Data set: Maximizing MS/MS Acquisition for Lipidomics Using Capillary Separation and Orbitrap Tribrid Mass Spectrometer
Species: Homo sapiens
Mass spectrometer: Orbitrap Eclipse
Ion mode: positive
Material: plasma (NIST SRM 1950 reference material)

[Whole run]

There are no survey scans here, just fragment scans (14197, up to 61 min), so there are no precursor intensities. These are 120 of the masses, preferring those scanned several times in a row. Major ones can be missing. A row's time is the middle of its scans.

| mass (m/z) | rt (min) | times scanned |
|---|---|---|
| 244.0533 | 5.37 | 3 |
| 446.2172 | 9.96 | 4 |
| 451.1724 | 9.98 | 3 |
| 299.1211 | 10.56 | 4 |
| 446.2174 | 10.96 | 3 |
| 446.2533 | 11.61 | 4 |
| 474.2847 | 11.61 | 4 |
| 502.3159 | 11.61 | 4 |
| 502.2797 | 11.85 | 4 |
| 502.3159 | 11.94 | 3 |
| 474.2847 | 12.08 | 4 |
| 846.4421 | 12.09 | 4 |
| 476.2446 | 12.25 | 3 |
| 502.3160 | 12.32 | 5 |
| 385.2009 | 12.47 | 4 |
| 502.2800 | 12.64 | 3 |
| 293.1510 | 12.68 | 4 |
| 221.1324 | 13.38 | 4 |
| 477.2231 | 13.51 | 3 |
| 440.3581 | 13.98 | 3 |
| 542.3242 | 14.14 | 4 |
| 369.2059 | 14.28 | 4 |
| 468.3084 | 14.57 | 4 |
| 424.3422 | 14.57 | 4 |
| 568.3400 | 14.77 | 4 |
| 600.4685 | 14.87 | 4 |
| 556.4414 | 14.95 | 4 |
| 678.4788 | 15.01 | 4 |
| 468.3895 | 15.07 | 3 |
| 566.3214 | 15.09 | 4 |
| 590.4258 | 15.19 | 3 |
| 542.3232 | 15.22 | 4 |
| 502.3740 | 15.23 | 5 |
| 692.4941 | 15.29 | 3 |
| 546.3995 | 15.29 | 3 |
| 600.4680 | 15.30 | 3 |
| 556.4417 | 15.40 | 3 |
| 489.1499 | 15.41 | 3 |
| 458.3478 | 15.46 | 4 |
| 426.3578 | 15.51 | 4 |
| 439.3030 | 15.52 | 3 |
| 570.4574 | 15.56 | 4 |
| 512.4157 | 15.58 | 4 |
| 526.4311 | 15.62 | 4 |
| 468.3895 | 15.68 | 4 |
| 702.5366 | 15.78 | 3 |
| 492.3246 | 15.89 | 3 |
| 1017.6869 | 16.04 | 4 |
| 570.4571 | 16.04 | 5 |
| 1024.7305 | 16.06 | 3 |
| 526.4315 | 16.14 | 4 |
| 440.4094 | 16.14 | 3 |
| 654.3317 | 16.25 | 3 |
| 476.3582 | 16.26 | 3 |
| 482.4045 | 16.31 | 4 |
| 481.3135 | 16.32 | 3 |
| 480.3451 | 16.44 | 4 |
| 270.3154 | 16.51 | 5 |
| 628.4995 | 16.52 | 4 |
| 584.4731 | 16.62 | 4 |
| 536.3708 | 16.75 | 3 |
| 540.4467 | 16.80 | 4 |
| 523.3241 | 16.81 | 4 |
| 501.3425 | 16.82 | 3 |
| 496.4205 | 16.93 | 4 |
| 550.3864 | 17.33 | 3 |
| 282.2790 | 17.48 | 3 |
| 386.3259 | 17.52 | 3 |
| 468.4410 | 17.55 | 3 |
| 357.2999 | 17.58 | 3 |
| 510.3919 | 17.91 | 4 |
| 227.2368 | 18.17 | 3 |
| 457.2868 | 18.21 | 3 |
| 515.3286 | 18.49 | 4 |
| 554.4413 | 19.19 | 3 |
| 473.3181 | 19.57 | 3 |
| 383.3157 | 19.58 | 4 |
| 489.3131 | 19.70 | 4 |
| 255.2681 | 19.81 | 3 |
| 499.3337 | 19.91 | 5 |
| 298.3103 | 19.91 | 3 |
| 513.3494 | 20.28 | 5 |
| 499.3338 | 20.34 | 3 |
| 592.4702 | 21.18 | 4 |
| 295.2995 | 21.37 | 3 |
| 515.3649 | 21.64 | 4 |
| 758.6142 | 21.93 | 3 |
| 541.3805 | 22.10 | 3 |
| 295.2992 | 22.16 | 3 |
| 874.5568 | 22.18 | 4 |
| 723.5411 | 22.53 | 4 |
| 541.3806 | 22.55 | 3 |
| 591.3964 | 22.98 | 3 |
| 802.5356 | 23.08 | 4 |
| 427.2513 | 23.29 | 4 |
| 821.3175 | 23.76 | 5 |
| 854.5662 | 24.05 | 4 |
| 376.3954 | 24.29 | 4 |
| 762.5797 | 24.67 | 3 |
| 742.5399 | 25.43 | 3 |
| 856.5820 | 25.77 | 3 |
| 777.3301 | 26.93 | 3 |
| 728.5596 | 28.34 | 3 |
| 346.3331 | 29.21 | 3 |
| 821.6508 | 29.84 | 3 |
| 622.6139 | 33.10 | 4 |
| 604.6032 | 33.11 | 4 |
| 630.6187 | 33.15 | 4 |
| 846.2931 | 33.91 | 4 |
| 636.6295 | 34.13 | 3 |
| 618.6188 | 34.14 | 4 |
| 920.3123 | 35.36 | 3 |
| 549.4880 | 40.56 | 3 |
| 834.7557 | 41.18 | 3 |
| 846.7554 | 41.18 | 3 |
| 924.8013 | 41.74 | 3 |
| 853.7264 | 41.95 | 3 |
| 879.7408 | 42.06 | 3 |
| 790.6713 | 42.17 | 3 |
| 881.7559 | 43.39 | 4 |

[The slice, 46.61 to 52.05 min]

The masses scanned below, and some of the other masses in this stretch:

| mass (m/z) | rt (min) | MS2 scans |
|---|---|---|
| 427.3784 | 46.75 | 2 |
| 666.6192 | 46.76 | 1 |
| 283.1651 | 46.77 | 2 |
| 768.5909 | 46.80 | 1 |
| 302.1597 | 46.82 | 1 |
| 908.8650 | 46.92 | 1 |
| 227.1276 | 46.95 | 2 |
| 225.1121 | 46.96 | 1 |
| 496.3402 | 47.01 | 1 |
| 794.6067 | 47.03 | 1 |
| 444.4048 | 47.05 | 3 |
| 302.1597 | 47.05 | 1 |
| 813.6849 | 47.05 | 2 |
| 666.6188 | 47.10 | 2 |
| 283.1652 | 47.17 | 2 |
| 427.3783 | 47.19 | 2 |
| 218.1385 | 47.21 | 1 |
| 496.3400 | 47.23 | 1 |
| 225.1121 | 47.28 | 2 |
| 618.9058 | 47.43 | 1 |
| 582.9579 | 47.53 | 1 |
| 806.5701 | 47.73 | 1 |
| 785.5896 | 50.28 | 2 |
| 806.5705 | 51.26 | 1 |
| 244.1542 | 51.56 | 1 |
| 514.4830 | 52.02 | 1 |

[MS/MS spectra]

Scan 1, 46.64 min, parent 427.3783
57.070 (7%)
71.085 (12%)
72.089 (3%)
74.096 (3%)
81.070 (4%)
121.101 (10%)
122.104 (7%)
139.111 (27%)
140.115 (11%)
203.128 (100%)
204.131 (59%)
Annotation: Likely formula C26H50O4 ([M+H]+, ion C26H51O4+).
Assigned peaks: 57.070: C4H9+ | 71.085: C5H11+ | 121.101: C9H13+ | 139.111: C9H15O+ | 203.128: C10H19O4+

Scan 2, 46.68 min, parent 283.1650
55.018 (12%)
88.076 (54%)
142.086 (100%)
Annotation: Ion formula probably C14H23N2O4+.
Assigned peaks: 55.018: C3H3O+ | 88.076: C4H10NO+ | 142.086: C7H12NO2+

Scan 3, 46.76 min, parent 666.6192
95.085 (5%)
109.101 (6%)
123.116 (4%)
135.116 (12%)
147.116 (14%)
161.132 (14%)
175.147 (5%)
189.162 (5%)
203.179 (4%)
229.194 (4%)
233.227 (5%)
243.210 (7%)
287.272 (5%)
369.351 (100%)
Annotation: Lipid: CE 18:2 (C45H76O2, [M+NH4]+).
Assigned peaks: 95.085: C7H11+ | 109.101: C8H13+ | 123.116: C9H15+ | 135.116: C10H15+ | 147.116: C11H15+ | 161.132: C12H17+ | 175.147: C13H19+ | 189.162: C14H21+ | 203.179: C15H23+ | 229.194: C17H25+ | 233.227: C17H29+ | 243.210: C18H27+ | 287.272: C21H35+ | 369.351: C27H45+

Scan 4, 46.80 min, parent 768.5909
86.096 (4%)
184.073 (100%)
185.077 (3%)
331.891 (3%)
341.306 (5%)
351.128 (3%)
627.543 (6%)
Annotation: Level 3: PC O-36:4 | C44H82NO7P | [M+H]+. Sum composition; the individual chains are not resolved.
Assigned peaks: 86.096: C5H12N+ | 184.073: C5H15NO4P+

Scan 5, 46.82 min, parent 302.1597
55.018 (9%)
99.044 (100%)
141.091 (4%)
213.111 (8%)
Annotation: Likely formula C14H20O6 ([M+NH4]+, ion C14H24NO6+).
Assigned peaks: 55.018: C3H3O+ | 99.044: C5H7O2+ | 141.091: C8H13O2+ | 213.111: C11H17O4+ (loss of C3H7NO2)

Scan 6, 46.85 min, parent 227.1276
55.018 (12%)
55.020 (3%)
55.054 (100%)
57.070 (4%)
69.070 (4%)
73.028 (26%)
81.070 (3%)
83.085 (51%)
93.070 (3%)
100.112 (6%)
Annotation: Likely formula C12H18O4 ([M+H]+, ion C12H19O4+).
Assigned peaks: 55.018: C3H3O+ | 55.054: C4H7+ | 73.028: C3H5O2+ | 83.085: C6H11+
Ranked candidates for C12H18O4 [M+H]+: 1,6-Bis(acryloyloxy)hexane, C=CC(=O)OCCCCCCOC(=O)C=C 0.49 | (3-methyl-5-prop-2-enoyloxypentyl) prop-2-enoate, C=CC(=O)OCCC(C)CCOC(=O)C=C 0.07 | 2-prop-2-enoyloxyhexyl prop-2-enoate, C=CC(=O)OCC(CCCC)OC(=O)C=C 0.04 | 5-prop-2-enoyloxyhexyl prop-2-enoate, C=CC(=O)OCCCCC(C)OC(=O)C=C 0.04 | none of these 0.36

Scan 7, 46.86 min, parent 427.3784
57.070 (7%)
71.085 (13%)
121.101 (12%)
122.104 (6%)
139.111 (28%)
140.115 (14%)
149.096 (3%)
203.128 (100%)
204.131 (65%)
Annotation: Likely formula C26H50O4 ([M+H]+, ion C26H51O4+).
Assigned peaks: 57.070: C4H9+ | 71.085: C5H11+ | 121.101: C9H13+ | 139.111: C9H15O+ | 203.128: C10H19O4+

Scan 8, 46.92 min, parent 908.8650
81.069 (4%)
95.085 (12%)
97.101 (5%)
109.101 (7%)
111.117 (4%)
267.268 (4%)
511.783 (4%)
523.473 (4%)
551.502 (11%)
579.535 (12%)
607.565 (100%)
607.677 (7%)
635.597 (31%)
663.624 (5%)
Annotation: Level 3: TG 54:0 | C57H110O6 | [M+NH4]+.
Assigned peaks: 81.069: C6H9+ | 95.085: C7H11+ | 97.101: C7H13+ | 109.101: C8H13+ | 111.117: C8H15+ | 551.502: C35H67O4+ | 579.535: C37H71O4+ | 607.565: C39H75O4+ | 635.597: C41H79O4+ | 663.624: C43H83O4+

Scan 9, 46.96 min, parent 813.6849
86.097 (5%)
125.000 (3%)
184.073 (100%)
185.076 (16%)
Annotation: Lipid: SM 42:2;O2 (C47H93N2O6P, [M+H]+).
Assigned peaks: 86.097: C5H12N+ | 184.073: C5H15NO4P+

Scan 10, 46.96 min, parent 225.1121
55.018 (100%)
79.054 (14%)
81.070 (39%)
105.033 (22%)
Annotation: Likely formula C12H16O4 ([M+H]+, ion C12H17O4+).
Assigned peaks: 55.018: C3H3O+ | 79.054: C6H7+ | 81.070: C6H9+ | 105.033: C7H5O+
Ranked candidates for C12H16O4 [M+H]+: (2-prop-2-enoyloxycyclohexyl) prop-2-enoate, C=CC(=O)OC1CCCCC1OC(=O)C=C 0.10 | (4-prop-2-enoyloxycyclohexyl) prop-2-enoate, C=CC(=O)OC1CCC(OC(=O)C=C)CC1 0.08 | (3-prop-2-enoyloxycyclohexyl) prop-2-enoate, C=CC(=O)OC1CCCC(OC(=O)C=C)C1 0.03 | none of these 0.79

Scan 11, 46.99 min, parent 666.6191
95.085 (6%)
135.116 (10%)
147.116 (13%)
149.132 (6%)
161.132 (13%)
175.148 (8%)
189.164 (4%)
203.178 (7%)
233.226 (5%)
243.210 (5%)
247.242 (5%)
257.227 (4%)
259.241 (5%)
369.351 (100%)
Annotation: Level 3: CE 18:2 | C45H76O2 | [M+NH4]+.
Assigned peaks: 95.085: C7H11+ | 135.116: C10H15+ | 147.116: C11H15+ | 149.132: C11H17+ | 161.132: C12H17+ | 175.148: C13H19+ | 189.164: C14H21+ | 203.178: C15H23+ | 233.226: C17H29+ | 243.210: C18H27+ | 247.242: C18H31+ | 259.241: C19H31+ | 369.351: C27H45+

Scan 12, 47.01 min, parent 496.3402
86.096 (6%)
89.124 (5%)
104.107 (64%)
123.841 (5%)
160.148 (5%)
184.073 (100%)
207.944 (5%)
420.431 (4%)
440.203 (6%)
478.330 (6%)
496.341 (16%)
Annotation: LPC 16:0, C24H50NO7P, [M+H]+; lysophosphatidylcholine by its class-specific fragments.
Assigned peaks: 86.096: C5H12N+ | 104.107: C5H14NO+ | 184.073: C5H15NO4P+ | 496.341: precursor

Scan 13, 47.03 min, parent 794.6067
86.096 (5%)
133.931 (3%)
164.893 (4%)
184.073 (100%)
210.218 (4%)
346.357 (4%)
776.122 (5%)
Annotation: [M+H]+ of PC O-38:5, C46H84NO7P (rule-based lipid annotation).
Assigned peaks: 86.096: C5H12N+ | 184.073: C5H15NO4P+

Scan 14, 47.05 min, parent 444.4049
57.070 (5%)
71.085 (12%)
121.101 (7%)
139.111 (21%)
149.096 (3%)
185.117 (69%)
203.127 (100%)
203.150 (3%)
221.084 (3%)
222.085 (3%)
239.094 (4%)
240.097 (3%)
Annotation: Likely formula C26H50O4 ([M+NH4]+, ion C26H54NO4+).
Assigned peaks: 57.070: C4H9+ | 71.085: C5H11+ | 121.101: C9H13+ | 139.111: C9H15O+ | 185.117: C10H17O3+ | 203.127: C10H19O4+
Ranked candidates for C26H50O4 [M+NH4]+: bis (2ethylhexyl) sebacate, CCCCC(CC)COC(=O)CCCCCCCCC(=O)OCC(CC)CCCC 0.22 | Dioctyl sebacate, CCCCCCCCOC(=O)CCCCCCCCC(=O)OCCCCCCCC 0.08 | none of these 0.70

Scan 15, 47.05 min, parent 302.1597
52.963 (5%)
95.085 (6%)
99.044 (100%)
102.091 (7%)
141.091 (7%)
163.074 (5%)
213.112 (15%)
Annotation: The ion is C14H24NO6+.
Assigned peaks: 95.085: C7H11+ | 99.044: C5H7O2+ | 141.091: C8H13O2+ | 213.112: C11H17O4+ (loss of C3H7NO2)

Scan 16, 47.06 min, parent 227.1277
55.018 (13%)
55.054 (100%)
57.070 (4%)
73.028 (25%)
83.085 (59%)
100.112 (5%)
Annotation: The ion is C12H19O4+.
Assigned peaks: 55.018: C3H3O+ | 55.054: C4H7+ | 73.028: C3H5O2+ | 83.085: C6H11+

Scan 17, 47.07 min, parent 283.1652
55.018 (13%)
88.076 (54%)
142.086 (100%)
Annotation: Ion formula probably C14H23N2O4+.
Assigned peaks: 55.018: C3H3O+ | 88.076: C4H10NO+ | 142.086: C7H12NO2+

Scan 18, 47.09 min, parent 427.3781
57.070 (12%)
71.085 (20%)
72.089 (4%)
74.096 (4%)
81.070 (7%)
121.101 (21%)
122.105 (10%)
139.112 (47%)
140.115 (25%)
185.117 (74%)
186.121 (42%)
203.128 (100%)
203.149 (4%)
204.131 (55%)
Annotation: Likely formula C26H50O4 ([M+H]+, ion C26H51O4+). Class: Fatty Acyls.
Assigned peaks: 57.070: C4H9+ | 71.085: C5H11+ | 81.070: C6H9+ | 121.101: C9H13+ | 139.112: C9H15O+ | 185.117: C10H17O3+ | 203.128: C10H19O4+
Ranked candidates for C26H50O4 [M+H]+: bis (2ethylhexyl) sebacate, CCCCC(CC)COC(=O)CCCCCCCCC(=O)OCC(CC)CCCC 0.10 | Dioctyl sebacate, CCCCCCCCOC(=O)CCCCCCCCC(=O)OCCCCCCCC 0.10 | bis(6-methylheptyl) decanedioate, CC(C)CCCCCOC(=O)CCCCCCCCC(=O)OCCCCCC(C)C 0.03 | none of these 0.77

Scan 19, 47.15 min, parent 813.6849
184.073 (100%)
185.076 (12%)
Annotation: SM 42:2;O2, C47H93N2O6P, [M+H]+; sphingomyelin by its class-specific fragments. Sum composition; the individual chains are not resolved.
Assigned peaks: 184.073: C5H15NO4P+

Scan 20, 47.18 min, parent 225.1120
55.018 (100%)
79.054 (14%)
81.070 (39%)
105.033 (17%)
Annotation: The ion is C12H17O4+.
Assigned peaks: 55.018: C3H3O+ | 79.054: C6H7+ | 81.070: C6H9+ | 105.033: C7H5O+

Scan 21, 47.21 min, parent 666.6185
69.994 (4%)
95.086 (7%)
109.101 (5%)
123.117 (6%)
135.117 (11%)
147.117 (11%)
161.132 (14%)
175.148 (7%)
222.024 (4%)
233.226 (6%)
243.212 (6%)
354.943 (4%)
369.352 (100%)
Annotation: Level 3: CE 18:2 | C45H76O2 | [M+NH4]+.
Assigned peaks: 95.086: C7H11+ | 109.101: C8H13+ | 123.117: C9H15+ | 135.117: C10H15+ | 147.117: C11H15+ | 161.132: C12H17+ | 175.148: C13H19+ | 233.226: C17H29+ | 369.352: C27H45+

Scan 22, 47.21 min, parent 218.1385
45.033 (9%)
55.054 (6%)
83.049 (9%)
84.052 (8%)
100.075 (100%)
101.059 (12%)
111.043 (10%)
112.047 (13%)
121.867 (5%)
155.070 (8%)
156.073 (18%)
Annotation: The ion is C10H20NO4+.
Assigned peaks: 45.033: C2H5O+ | 55.054: C4H7+ | 83.049: C5H7O+ | 100.075: C5H10NO+ | 101.059: C5H9O2+ | 111.043: C6H7O2+ | 155.070: C8H11O3+

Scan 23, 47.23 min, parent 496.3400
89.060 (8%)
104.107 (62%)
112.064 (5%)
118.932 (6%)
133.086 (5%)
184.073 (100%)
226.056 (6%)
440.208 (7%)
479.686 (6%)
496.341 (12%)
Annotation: LPC 16:0, C24H50NO7P, [M+H]+; lysophosphatidylcholine by its class-specific fragments.
Assigned peaks: 104.107: C5H14NO+ | 184.073: C5H15NO4P+ | 496.341: precursor

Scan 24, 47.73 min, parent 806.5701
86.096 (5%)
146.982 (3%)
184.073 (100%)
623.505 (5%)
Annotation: Lipid PC 38:6 (C46H80NO8P, [M+H]+); chains and positions are not fixed.
Assigned peaks: 86.096: C5H12N+ | 184.073: C5H15NO4P+

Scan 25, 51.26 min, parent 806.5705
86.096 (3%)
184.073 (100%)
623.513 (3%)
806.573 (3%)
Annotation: phosphatidylcholine; PC 38:6; C46H80NO8P; [M+H]+.
Assigned peaks: 184.073: C5H15NO4P+ | 806.573: precursor

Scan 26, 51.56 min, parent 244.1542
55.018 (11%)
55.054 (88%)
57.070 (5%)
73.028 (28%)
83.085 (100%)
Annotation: The ion is C12H22NO4+.
Assigned peaks: 55.018: C3H3O+ | 55.054: C4H7+ | 57.070: C4H9+ | 73.028: C3H5O2+ | 83.085: C6H11+

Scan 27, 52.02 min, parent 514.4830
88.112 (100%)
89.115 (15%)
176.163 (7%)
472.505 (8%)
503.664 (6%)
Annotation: The ion is C31H64NO4+.
Assigned peaks: 176.163: C9H22NO2+

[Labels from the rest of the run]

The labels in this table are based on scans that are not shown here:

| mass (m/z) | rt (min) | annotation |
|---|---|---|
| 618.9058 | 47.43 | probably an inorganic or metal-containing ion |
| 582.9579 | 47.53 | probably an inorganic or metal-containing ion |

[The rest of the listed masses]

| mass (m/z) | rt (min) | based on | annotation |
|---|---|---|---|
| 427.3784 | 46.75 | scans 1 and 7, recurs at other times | probably C26H50O4 [M+H]+ (perhaps background, or a peak's tail) |
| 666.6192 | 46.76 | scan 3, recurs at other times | CE 18:2, C45H76O2 [M+NH4]+ (perhaps background, or a peak's tail) |
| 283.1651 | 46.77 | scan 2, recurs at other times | tentatively C14H23N2O4+ (perhaps background, or a peak's tail) |
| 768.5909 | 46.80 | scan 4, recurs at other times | PC O-36:4, C44H82NO7P [M+H]+ (perhaps background, or a peak's tail) |
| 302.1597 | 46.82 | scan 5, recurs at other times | probably C14H20O6 [M+NH4]+ (perhaps background, or a peak's tail) |
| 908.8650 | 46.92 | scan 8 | TG 54:0, C57H110O6 [M+NH4]+ |
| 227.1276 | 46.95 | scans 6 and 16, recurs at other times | probably C12H18O4 [M+H]+ (perhaps background, or a peak's tail) |
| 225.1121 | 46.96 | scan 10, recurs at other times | probably C12H16O4 [M+H]+ (perhaps background, or a peak's tail) |
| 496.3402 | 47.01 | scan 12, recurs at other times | LPC 16:0, C24H50NO7P [M+H]+ (perhaps background, or a peak's tail) |
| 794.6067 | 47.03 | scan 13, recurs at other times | PC O-38:5, C46H84NO7P [M+H]+ (perhaps background, or a peak's tail) |
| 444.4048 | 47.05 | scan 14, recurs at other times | probably C26H50O4 [M+NH4]+ (perhaps background, or a peak's tail) |
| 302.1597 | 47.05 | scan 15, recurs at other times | C14H24NO6+ (perhaps background, or a peak's tail) |
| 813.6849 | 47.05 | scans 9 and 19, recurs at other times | SM 42:2;O2, C47H93N2O6P [M+H]+ (perhaps background, or a peak's tail) |
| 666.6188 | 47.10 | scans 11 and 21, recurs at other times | CE 18:2, C45H76O2 [M+NH4]+ (perhaps background, or a peak's tail) |
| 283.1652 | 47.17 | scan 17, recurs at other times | tentatively C14H23N2O4+ (perhaps background, or a peak's tail) |
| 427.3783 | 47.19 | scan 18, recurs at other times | probably C26H50O4 [M+H]+ (perhaps background, or a peak's tail) |
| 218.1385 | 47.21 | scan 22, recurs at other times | C10H20NO4+ (perhaps background, or a peak's tail) |
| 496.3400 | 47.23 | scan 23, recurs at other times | LPC 16:0, C24H50NO7P [M+H]+ (perhaps background, or a peak's tail) |
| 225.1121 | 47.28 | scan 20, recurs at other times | C12H17O4+ (perhaps background, or a peak's tail) |
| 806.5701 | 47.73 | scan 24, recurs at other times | PC 38:6, C46H80NO8P [M+H]+ (perhaps background, or a peak's tail) |
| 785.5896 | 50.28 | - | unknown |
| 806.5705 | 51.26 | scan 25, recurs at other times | PC 38:6, C46H80NO8P [M+H]+ (perhaps background, or a peak's tail) |
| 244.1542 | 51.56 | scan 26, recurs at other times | C12H22NO4+ (perhaps background, or a peak's tail) |
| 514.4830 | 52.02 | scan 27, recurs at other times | C31H64NO4+ (perhaps background, or a peak's tail) |